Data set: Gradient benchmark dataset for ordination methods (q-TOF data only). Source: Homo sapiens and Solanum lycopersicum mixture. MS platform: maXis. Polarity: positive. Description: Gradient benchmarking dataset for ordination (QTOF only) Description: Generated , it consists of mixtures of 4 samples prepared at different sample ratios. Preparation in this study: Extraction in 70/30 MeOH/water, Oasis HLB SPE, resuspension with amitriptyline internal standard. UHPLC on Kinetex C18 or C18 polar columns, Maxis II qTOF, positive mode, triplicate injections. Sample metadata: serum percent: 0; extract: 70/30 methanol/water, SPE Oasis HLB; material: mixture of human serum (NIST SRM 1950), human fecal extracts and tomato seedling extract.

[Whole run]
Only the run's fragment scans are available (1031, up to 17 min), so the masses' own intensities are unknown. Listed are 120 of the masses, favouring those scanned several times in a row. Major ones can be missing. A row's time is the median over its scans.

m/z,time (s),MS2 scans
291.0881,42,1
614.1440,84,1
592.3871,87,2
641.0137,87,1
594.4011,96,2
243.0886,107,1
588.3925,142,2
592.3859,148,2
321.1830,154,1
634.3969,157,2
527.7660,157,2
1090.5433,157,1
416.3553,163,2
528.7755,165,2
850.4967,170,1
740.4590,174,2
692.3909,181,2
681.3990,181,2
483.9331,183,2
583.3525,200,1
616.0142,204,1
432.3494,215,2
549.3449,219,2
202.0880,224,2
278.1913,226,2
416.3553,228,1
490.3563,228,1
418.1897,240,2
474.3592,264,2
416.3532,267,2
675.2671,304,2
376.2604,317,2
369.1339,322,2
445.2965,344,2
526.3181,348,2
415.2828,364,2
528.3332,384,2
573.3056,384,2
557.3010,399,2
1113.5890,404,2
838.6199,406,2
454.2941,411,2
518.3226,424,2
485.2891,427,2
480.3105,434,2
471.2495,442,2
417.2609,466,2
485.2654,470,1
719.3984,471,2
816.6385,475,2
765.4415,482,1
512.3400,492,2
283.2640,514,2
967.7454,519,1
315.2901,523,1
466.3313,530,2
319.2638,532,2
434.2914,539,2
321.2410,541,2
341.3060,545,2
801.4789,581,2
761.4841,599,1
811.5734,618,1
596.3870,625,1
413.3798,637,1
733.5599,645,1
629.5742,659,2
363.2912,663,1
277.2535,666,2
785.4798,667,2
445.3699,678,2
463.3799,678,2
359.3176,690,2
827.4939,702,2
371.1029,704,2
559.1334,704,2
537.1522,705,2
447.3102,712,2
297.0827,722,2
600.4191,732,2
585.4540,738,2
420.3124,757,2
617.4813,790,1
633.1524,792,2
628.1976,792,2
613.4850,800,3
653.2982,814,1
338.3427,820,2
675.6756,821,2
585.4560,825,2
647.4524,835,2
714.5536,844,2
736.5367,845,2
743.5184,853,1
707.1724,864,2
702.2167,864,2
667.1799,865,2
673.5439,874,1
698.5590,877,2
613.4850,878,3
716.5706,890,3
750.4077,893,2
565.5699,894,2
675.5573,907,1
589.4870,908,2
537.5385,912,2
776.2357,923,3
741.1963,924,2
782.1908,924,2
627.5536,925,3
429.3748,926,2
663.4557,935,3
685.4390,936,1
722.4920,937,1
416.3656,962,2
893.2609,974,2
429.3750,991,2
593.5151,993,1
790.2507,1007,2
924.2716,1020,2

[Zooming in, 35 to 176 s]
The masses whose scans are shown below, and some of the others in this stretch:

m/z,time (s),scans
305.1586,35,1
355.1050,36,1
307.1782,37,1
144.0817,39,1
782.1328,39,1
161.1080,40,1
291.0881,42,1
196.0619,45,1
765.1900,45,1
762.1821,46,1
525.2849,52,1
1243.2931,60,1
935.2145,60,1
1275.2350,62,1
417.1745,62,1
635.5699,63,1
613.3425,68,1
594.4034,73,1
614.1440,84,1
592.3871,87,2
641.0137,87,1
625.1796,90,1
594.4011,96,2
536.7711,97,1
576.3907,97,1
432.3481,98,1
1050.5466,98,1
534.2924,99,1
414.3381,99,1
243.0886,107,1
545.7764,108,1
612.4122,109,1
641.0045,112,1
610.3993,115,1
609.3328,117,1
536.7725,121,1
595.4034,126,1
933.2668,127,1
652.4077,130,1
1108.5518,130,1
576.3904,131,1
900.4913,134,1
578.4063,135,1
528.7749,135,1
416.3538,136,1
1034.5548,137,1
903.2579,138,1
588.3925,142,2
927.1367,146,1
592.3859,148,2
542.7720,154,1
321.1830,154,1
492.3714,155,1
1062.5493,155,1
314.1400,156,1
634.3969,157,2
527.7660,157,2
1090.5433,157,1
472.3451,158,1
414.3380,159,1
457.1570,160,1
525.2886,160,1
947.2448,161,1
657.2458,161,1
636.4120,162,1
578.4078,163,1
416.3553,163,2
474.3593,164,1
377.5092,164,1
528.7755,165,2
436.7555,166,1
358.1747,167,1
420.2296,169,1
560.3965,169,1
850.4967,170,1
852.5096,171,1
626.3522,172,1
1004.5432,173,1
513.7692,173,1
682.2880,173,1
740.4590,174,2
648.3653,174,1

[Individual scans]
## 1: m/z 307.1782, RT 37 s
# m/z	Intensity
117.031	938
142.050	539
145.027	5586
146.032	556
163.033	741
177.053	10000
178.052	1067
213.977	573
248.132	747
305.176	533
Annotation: Tentatively Feruloyl agmatine, COc1cc(C=CC(=O)NCCCCNC(=N)N)ccc1O or a related isomer (C15H22N4O3, [M+H]+). This scan alone may not settle the call.
Peaks:
  117.031 C3H5N2O3+
  142.050 C6H8NO3+
  177.053 C8H7N3O2+•
Chance of each structure for C15H22N4O3 [M+H]+:
  Feruloyl agmatine, COc1cc(C=CC(=O)NCCCCNC(=N)N)ccc1O 0.36
  COc1cc(C=CC(=O)NC(N)=NCCCCN)ccc1O 0.03
  none of these 0.61

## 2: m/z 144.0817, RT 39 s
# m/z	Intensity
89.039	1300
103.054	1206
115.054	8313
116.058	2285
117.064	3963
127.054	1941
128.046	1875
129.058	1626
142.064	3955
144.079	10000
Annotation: Neutral losses: NH3 to 127.054. Fragments with one fitting formula: 127.054 C10H7+, 115.054 C9H7+, 103.054 C8H7+, 89.039 C7H5+. Formula: undetermined. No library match.

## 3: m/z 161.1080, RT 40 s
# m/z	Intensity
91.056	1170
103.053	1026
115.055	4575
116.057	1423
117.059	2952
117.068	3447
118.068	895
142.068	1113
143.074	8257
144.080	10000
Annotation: The ion is C10H13N2+. Another ion of the same compound would help confirm this.

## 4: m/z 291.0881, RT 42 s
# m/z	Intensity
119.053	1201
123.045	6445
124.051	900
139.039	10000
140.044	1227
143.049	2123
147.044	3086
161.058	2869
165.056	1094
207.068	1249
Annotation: [M+H]+ of C15H14O6; best candidate, uncertain: epicatechin, Oc1cc(O)c2c(c1)OC(c1ccc(O)c(O)c1)C(O)C2. This scan alone may not settle the call.
Peaks:
  123.045 C7H7O2+
  139.039 C7H7O3+
  143.049 C10H7O+
  147.044 C9H7O2+
Chance of each structure for C15H14O6 [M+H]+:
  epicatechin, Oc1cc(O)c2c(c1)OC(c1ccc(O)c(O)c1)C(O)C2 0.54
  3`,4,4`,5,7-Pentahydroxyflavan, Oc1cc(O)c2c(c1)OC(c1ccc(O)c(O)c1)CC2O 0.22
  none of these 0.24

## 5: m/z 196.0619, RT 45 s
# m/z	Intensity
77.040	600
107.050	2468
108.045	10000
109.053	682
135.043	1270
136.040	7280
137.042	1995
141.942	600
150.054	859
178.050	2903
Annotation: Likely N-Acetyl Mesalazine, CC(=O)Nc1ccc(O)c(C(=O)O)c1 (C9H9NO4, [M+H]+). Likely class: Benzene and substituted derivatives.
Peaks:
  108.045 C6H6NO+
  135.043 C8H7O2+
  136.040 C7H6NO2+
  150.054 C8H8NO2+
  178.050 C9H8NO3+
Chance of each structure for C9H9NO4 [M+H]+:
  N-Acetyl Mesalazine, CC(=O)Nc1ccc(O)c(C(=O)O)c1 0.82
  none of these 0.18

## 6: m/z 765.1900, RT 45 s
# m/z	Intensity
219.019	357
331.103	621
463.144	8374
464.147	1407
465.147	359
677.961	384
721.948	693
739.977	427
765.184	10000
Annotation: Best ion formula, uncertain: C32H38NaO20+.
Peaks:
  331.103 C14H19O9+
  765.184 precursor
Chance of each structure for C32H38O20 [M+Na]+:
  Quercetin 3-O-xylosyl-rutinoside, CC1OC(OCC2OC(Oc3c(-c4ccc(O)c(O)c4)oc4cc(O)cc(O)c4c3=O)C(O)C(O)C2O)C(O)C(OC2OC(CO)C(O)C2O)C1O 0.08
  Helicianeoide B, CC1OC(Oc2c(-c3ccc(O)c(O)c3)oc3cc(O)cc(O)c3c2=O)C(OC2OC(COC3OCC(O)C(O)C3O)C(O)C(O)C2O)C(O)C1O 0.07
  CC1OC(OCC2OC(Oc3c(-c4ccc(O)c(O)c4)oc4cc(O)cc(O)c4c3=O)C(OC3OCC(O)(CO)C3O)C(O)C2O)C(O)C(O)C1O 0.06
  CC1OC(OCC2OC(Oc3c(-c4ccc(O)c(O)c4)oc4cc(O)cc(O)c4c3=O)C(O)C(OC3OCC(O)C(O)C3O)C2O)C(O)C(O)C1O 0.04
  none of these 0.75

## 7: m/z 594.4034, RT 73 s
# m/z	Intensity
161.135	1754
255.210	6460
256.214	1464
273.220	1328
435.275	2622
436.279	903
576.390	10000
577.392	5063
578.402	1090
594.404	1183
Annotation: Best ion formula, uncertain: C33H56NO8+. This scan alone may not settle the call.
Peaks:
  255.210 C19H27+
  273.220 C19H29O+
  435.275 C25H39O6+
  576.390 C33H54NO7+
  594.404 precursor

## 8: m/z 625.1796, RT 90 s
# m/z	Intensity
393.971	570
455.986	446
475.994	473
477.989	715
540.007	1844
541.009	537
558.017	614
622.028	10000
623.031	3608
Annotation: The ion is C28H33O16+. Much of the strong signal is not assigned to this ion.

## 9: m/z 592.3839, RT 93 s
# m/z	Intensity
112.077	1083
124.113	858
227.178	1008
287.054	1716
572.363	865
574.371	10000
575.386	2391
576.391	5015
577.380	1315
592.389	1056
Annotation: Best ion formula, uncertain: C33H54NO8+. This scan alone may not settle the call.

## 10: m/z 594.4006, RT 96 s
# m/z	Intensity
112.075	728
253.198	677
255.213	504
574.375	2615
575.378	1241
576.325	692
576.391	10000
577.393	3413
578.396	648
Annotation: Likely formula C33H55NO8 ([M+H]+, ion C33H56NO8+). Likely class: Steroids and steroid derivatives. This scan alone may not settle the call.
Peaks:
  112.075 C6H10NO+
  576.391 C33H54NO7+
Chance of each structure for C33H55NO8 [M+H]+:
  CC1CNC2(OC3CC4C5CCC6CC(OC7OC(CO)C(O)C(O)C7O)CCC6(C)C5CCC4(C)C3C2C)C(O)C1 (in silico) 0.16
  none of these 0.84

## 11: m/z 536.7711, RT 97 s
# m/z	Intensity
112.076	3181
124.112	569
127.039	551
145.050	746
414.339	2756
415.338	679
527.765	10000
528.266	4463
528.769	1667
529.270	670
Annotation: Fragments with one fitting formula: 127.039 C6H7O3+, 124.112 C8H14N+. Formula: undetermined. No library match.

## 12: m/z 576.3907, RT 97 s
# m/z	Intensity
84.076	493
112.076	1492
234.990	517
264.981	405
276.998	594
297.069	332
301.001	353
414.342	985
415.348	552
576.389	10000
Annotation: Best ion formula, uncertain: C33H54NO7+. This scan alone may not settle the call.

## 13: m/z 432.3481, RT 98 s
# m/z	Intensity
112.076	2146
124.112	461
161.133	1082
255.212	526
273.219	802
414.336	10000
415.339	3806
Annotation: Tentatively CC1CNC2C(C)C3C(CC4C5CCC6CC(O)CCC6(C)C5CCC43C)OC2(O)C1 or a related isomer (C27H45NO3, [M+H]+). Likely class: Steroids and steroid derivatives.
Peaks:
  112.076 C6H10NO+
  124.112 C8H14N+
  161.133 C12H17+
  414.336 C27H44NO2+
Chance of each structure for C27H45NO3 [M+H]+:
  CC1CNC2C(C)C3C(CC4C5CCC6CC(O)CCC6(C)C5CCC43C)OC2(O)C1 0.19
  CC1CNC2(CC1O)OC1CC3C4CCC5CC(O)CCC5(C)C4CCC3(C)C1C2C 0.06
  Peimine, CC1CCC2N(C1)CC1C3CC4C(CC(O)C5CC(O)CCC54C)C3CCC1C2(C)O 0.03
  none of these 0.72

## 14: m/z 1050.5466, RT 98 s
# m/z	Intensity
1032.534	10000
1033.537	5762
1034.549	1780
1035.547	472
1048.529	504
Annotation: Likely formula C50H83NO22 ([M+H]+, ion C50H84NO22+). This scan alone may not settle the call.
Peaks:
  1032.534 C50H82NO21+
Chance of each structure for C50H83NO22 [M+H]+:
  Lycoperoside H, CC1CNC2C(C)C3C(CC4C5CCC6CC(OC7OC(CO)C(OC8OC(CO)C(O)C(OC9OCC(O)C(O)C9O)C8OC8OC(CO)C(O)C(O)C8O)C(O)C7O)CCC6(C)C5CCC43C)OC2(O)C1 0.13
  CC1CNC2(OC3CC4C5CCC6CC(OC7OC(CO)C(OC8OC(CO)C(O)C(OC9OCC(O)C(O)C9O)C8OC8OC(CO)C(O)C(O)C8O)C(O)C7O)CCC6(C)C5CCC4(C)C3C2C)C(O)C1 (in silico) 0.11
  none of these 0.76

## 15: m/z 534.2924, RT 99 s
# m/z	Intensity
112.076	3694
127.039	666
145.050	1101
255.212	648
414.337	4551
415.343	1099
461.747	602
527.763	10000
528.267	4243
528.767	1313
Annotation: Best ion formula, uncertain: C25H44NO11+. Much of the strong signal is not assigned to this ion.

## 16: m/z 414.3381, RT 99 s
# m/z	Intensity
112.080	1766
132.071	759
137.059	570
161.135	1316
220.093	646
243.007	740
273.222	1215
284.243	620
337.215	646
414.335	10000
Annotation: Best ion formula, uncertain: C27H44NO2+.

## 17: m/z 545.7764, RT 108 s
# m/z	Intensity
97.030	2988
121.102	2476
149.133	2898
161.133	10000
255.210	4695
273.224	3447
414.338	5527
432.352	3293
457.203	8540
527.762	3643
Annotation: Neutral losses: H2O to 527.762. Fragments with one fitting formula: 161.133 C12H17+, 149.133 C11H17+, 121.102 C9H13+. Formula: undetermined. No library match.

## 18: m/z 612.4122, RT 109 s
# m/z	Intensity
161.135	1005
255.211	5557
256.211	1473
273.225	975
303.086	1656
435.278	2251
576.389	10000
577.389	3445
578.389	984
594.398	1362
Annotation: Best ion formula, uncertain: C33H58NO9+. Another ion of the same compound would help confirm this.
Peaks:
  255.211 C19H27+
  303.086 C16H15O6+
  576.389 C33H54NO7+
  594.398 C33H56NO8+

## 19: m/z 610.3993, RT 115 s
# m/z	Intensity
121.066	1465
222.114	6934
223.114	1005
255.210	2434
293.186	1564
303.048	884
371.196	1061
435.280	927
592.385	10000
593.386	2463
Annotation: Likely formula C33H55NO9 ([M+H]+, ion C33H56NO9+). Likely class: Steroids and steroid derivatives. This scan alone may not settle the call.
Peaks:
  222.114 C12H16NO3+
  255.210 C19H27+
  371.196 C18H29NO7+•
  592.385 C33H54NO8+
Chance of each structure for C33H55NO9 [M+H]+:
  CC1C2C(CC3C4CCC5CC(OC6OC(CO)C(O)C(O)C6O)CCC5(C)C4CCC32C)OC12NCC(CO)CC2O (in silico) 0.15
  none of these 0.85

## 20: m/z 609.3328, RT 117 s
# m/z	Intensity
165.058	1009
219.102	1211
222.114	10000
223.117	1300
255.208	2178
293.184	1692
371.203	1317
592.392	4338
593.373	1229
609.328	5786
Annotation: Best ion formula, uncertain: C33H45N4O7+. This scan alone may not settle the call.

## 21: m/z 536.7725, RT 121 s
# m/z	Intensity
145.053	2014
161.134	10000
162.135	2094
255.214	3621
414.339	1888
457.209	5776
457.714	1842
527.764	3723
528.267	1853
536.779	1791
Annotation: Formula: undetermined. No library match.

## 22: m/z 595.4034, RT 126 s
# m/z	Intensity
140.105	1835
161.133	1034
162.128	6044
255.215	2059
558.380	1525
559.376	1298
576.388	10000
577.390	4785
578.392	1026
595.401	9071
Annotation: Best ion formula, uncertain: C33H56NO8+. The selected precursor is its M+1 isotope peak.

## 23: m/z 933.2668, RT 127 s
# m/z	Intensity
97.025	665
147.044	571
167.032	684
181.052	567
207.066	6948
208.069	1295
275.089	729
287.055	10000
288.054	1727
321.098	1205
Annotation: The ion is C43H49O23+. Likely class: Flavonoids. This scan alone may not settle the call.
Peaks:
  147.044 C9H7O2+
  287.055 C15H11O6+
  321.098 C16H17O7+

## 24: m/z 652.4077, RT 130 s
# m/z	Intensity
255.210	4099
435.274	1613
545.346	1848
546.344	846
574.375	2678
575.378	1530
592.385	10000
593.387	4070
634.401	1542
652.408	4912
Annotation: Likely formula C35H57NO10 ([M+H]+, ion C35H58NO10+).
Peaks:
  435.274 C25H39O6+
  545.346 C32H49O7+
  546.344 C31H48NO7+
  574.375 C33H52NO7+
  575.378 C30H55O10+
  592.385 C33H54NO8+
  652.408 precursor
Chance of each structure for C35H57NO10 [M+H]+:
  CC(=O)OC1CC(CO)CNC12OC1CC3C4CCC5CC(OC6OC(CO)C(O)C(O)C6O)CCC5(C)C4CCC3(C)C1C2C (in silico) 0.21
  none of these 0.79

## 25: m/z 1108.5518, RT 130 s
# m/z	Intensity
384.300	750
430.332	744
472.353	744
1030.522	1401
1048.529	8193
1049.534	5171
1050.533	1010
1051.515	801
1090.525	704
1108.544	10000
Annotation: Neutral losses: C2H4O2 to 1048.529. Formula: undetermined. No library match.

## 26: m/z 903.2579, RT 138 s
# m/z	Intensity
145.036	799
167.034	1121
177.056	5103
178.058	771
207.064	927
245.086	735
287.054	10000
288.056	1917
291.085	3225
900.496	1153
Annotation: Likely formula C42H46O22 ([M+H]+, ion C42H47O22+). Likely class: Flavonoids.
Peaks:
  167.034 C8H7O4+
  177.056 C10H9O3+
  207.064 C11H11O4+
  287.054 C15H11O6+
Chance of each structure for C42H46O22 [M+H]+:
  COc1cc(C=CC(=O)OCC2(O)COC(OC3C(Oc4c(-c5ccc(O)cc5)oc5cc(O)cc(O)c5c4=O)OC(COC4OC(C)C(O)C(O)C4O)C(O)C3O)C2O)ccc1O (in silico) 0.21
  none of these 0.79

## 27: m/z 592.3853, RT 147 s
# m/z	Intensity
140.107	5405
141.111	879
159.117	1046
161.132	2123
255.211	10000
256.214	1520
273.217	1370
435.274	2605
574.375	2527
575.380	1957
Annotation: Likely formula C33H53NO8 ([M+H]+, ion C33H54NO8+). Likely class: Steroids and steroid derivatives.
Peaks:
  140.107 C8H14NO+
  159.117 C12H15+
  161.132 C12H17+
  255.211 C19H27+
  435.274 C25H39O6+
  574.375 C33H52NO7+
  575.380 C33H53NO7+•
Chance of each structure for C33H53NO8 [M+H]+:
  CC1CNC2(OC3CC4C5CCC6CC(OC7OC(CO)C(O)C(O)C7O)CCC6(C)C5CCC4(C)C3C2C)C(=O)C1 (in silico) 0.11
  CC1CN=C(C(C)C2CCC3C4CC(O)C5CC(OC6OC(CO)C(O)C(O)C6O)CCC5(C)C4CCC23C)CC1=O (in silico) 0.04
  none of these 0.85

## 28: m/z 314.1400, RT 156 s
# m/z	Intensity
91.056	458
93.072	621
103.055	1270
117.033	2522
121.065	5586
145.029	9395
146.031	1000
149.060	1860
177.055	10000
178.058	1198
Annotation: feruloyltyramine, C18H19NO4, [M+H]+, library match (level 2). SMILES COc1cc(C=CC(O)=NCCc2ccc(O)cc2)ccc1O. Belongs to Phenols.
Peaks:
  103.055 C8H7+
  117.033 C8H5O+
  121.065 C8H9O+ from *CCc1ccc(O)cc1
  145.029 C9H5O2+
  149.060 C9H9O2+ from *C=Cc1ccc(O)c(OC)c1
  177.055 C10H9O3+

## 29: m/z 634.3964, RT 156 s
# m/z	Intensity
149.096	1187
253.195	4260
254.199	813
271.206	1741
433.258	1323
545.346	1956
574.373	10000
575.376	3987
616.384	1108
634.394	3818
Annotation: Likely formula C35H55NO9 ([M+H]+, ion C35H56NO9+). Likely class: Steroids and steroid derivatives.
Peaks:
  149.096 C10H13O+
  253.195 C19H25+
  271.206 C19H27O+
  433.258 C25H37O6+
  545.346 C32H49O7+
  574.373 C33H52NO7+
  616.384 C35H54NO8+
  634.394 precursor
Chance of each structure for C35H55NO9 [M+H]+:
  CC(=O)OC1CC(C)CNC12OC1CC3C4CC=C5CC(OC6OC(CO)C(O)C(O)C6O)CCC5(C)C4CCC3(C)C1C2C (in silico) 0.19
  none of these 0.81

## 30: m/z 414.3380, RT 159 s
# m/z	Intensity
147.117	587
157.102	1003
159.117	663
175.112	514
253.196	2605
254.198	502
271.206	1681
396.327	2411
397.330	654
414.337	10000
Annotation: Putatively Solasodine (C27H43NO2, [M+H]+): CC1CCC2(NC1)OC1CC3C4CC=C5CC(O)CCC5(C)C4CCC3(C)C1C2C. (Lipids and lipid-like molecules > Steroids and steroid derivatives).
Peaks:
  147.117 C11H15+
  157.102 C12H13+
  159.117 C12H15+
  175.112 C12H15O+
  253.196 C19H25+
  271.206 C19H27O+
  396.327 C27H42NO+
  414.337 precursor

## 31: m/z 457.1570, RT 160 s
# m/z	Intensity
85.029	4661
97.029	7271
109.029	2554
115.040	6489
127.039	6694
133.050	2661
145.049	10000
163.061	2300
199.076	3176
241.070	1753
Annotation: The ion is C17H29O14+.
Peaks:
  97.029 C5H5O2+
  109.029 C6H5O2+
  115.040 C5H7O3+
  127.039 C6H7O3+
  133.050 C5H9O4+
  145.049 C6H9O4+
  163.061 C6H11O5+
  199.076 C13H11O2+
  241.070 C11H13O6+

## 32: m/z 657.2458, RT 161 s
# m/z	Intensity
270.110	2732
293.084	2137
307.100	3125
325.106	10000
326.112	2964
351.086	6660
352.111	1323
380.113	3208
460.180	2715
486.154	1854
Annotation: Likely formula C36H36N2O10 ([M+H]+, ion C36H37N2O10+).
Peaks:
  270.110 C13H18O6+•
  293.084 C21H11NO+•
  307.100 C22H13NO+•
  325.106 C19H17O5+
  351.086 C20H15O6+
  352.111 C27H14N+
  380.113 C21H18NO6+
  486.154 C28H24NO7+
Chance of each structure for C36H36N2O10 [M+H]+:
  COc1cc(C2Oc3c(OC)cc(C=CC(=O)NCC(O)c4ccc(O)cc4)cc3C2C(=O)NCC(O)c2ccc(O)cc2)ccc1O (in silico) 0.20
  none of these 0.80

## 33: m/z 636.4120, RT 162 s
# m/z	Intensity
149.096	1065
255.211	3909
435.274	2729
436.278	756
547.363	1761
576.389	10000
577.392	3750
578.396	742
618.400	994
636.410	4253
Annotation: Likely formula C35H57NO9 ([M+H]+, ion C35H58NO9+). Likely class: Steroids and steroid derivatives.
Peaks:
  149.096 C10H13O+
  255.211 C19H27+
  435.274 C25H39O6+
  547.363 C32H51O7+
  576.389 C33H54NO7+
  618.400 C35H56NO8+
  636.410 precursor
Chance of each structure for C35H57NO9 [M+H]+:
  CC(=O)OC1CC(C)CNC12OC1CC3C4CCC5CC(OC6OC(CO)C(O)C(O)C6O)CCC5(C)C4CCC3(C)C1C2C (in silico) 0.19
  none of these 0.81

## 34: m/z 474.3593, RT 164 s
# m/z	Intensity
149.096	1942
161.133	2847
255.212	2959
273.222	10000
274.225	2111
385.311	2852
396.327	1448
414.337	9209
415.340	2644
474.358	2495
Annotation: The ion is C29H48NO4+.
Peaks:
  149.096 C10H13O+
  161.133 C12H17+
  255.212 C19H27+
  273.222 C19H29O+
  385.311 C26H41O2+
  396.327 C27H42NO+
  414.337 C27H44NO2+
  474.358 precursor

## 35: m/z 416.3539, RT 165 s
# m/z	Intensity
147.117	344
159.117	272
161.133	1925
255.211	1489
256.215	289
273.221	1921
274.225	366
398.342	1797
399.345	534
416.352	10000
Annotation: C27H45NO2, seen as [M+H]+. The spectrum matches Tomatidine, CC1CCC2(NC1)OC1CC3C4CCC5CC(O)CCC5(C)C4CCC3(C)C1C2C (MSI level 2). (Steroids and steroid derivatives).
Peaks:
  147.117 C11H15+
  159.117 C12H15+
  161.133 C12H17+
  255.211 C19H27+
  273.221 C19H29O+
  398.342 C27H44NO+
  416.352 precursor

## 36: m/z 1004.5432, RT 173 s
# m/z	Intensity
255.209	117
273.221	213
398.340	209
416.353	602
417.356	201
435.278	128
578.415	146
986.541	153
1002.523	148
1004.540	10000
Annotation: Likely formula C49H81NO20 ([M+H]+, ion C49H82NO20+). Likely class: Steroids and steroid derivatives.
Peaks:
  273.221 C19H29O+
  416.353 C27H46NO2+
  435.278 C28H37NO3+•
  1004.540 precursor

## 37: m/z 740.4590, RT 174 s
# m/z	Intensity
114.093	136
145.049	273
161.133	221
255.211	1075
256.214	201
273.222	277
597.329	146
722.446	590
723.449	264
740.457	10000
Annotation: Likely formula C39H65NO12 ([M+H]+, ion C39H66NO12+).
Peaks:
  145.049 C6H9O4+
  161.133 C12H17+
  255.211 C19H27+
  273.222 C19H29O+
  597.329 C31H49O11+
  722.446 C39H64NO11+
  740.457 precursor

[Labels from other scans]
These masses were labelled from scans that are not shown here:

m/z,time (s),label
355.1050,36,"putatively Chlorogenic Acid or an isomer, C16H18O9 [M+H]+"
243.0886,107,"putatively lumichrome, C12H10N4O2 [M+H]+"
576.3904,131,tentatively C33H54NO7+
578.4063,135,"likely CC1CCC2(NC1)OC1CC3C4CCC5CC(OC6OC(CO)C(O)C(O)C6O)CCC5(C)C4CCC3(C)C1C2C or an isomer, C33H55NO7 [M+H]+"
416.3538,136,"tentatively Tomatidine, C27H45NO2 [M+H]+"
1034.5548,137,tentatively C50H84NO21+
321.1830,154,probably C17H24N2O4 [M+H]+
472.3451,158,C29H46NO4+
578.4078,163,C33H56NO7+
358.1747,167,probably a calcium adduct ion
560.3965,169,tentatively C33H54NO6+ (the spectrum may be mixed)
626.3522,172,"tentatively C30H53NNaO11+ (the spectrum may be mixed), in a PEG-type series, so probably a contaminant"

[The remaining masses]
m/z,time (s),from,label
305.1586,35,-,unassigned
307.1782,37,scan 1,"tentatively Feruloyl agmatine or an isomer, C15H22N4O3 [M+H]+"
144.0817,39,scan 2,unassigned
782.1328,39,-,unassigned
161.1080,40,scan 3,probably C10H13N2+
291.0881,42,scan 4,"tentatively epicatechin, C15H14O6 [M+H]+"
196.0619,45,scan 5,"likely N-Acetyl Mesalazine, C9H9NO4 [M+H]+"
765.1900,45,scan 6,tentatively C32H38NaO20+
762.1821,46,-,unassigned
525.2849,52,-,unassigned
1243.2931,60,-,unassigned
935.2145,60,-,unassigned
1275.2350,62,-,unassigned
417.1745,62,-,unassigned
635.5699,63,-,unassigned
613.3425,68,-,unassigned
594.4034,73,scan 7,tentatively C33H56NO8+
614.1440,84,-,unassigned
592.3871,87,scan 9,tentatively C33H54NO8+
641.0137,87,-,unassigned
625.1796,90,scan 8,probably C28H33O16+ (the spectrum may be mixed)
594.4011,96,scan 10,probably C33H55NO8 [M+H]+
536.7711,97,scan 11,unassigned
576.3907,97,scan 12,tentatively C33H54NO7+
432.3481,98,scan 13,"tentatively CC1CNC2C(C)C3C(CC4C5CCC6CC(O)CCC6(C)C5CCC43C)OC2(O)C1 or an isomer, C27H45NO3 [M+H]+"
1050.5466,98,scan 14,probably C50H83NO22 [M+H]+
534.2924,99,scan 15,tentatively C25H44NO11+ (the spectrum may be mixed)
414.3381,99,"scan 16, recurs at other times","tentatively C27H44NO2+ (perhaps background, or a peak's tail)"
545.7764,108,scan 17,unassigned
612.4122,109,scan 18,tentatively C33H58NO9+
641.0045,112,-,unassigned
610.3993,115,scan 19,probably C33H55NO9 [M+H]+
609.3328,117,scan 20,tentatively C33H45N4O7+
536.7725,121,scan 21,unassigned
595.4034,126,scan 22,perhaps an isotope peak of C33H56NO8+
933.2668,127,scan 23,probably C43H49O23+
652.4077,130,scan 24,probably C35H57NO10 [M+H]+
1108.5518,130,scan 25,unassigned
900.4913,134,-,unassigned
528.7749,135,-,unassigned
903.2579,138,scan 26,probably C42H46O22 [M+H]+
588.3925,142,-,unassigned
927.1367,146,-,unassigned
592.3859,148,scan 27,probably C33H53NO8 [M+H]+
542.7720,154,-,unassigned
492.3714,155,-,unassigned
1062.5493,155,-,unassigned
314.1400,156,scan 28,"putatively feruloyltyramine, C18H19NO4 [M+H]+"
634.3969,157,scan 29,probably C35H55NO9 [M+H]+
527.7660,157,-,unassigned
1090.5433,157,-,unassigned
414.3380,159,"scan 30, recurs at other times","putatively Solasodine, C27H43NO2 [M+H]+ (perhaps background, or a peak's tail)"
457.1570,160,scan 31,C17H29O14+
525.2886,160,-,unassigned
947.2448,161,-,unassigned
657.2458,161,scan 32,probably C36H36N2O10 [M+H]+
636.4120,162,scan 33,probably C35H57NO9 [M+H]+
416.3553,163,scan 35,"putatively Tomatidine, C27H45NO2 [M+H]+"
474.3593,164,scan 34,C29H48NO4+
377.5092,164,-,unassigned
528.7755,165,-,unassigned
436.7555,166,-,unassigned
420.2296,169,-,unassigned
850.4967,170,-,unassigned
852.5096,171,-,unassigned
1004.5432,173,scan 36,probably C49H81NO20 [M+H]+
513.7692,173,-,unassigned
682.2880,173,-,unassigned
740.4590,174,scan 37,probably C39H65NO12 [M+H]+
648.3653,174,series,"likely a PEG-type polymer or detergent, one of a series 44.026 Da apart in neutral mass"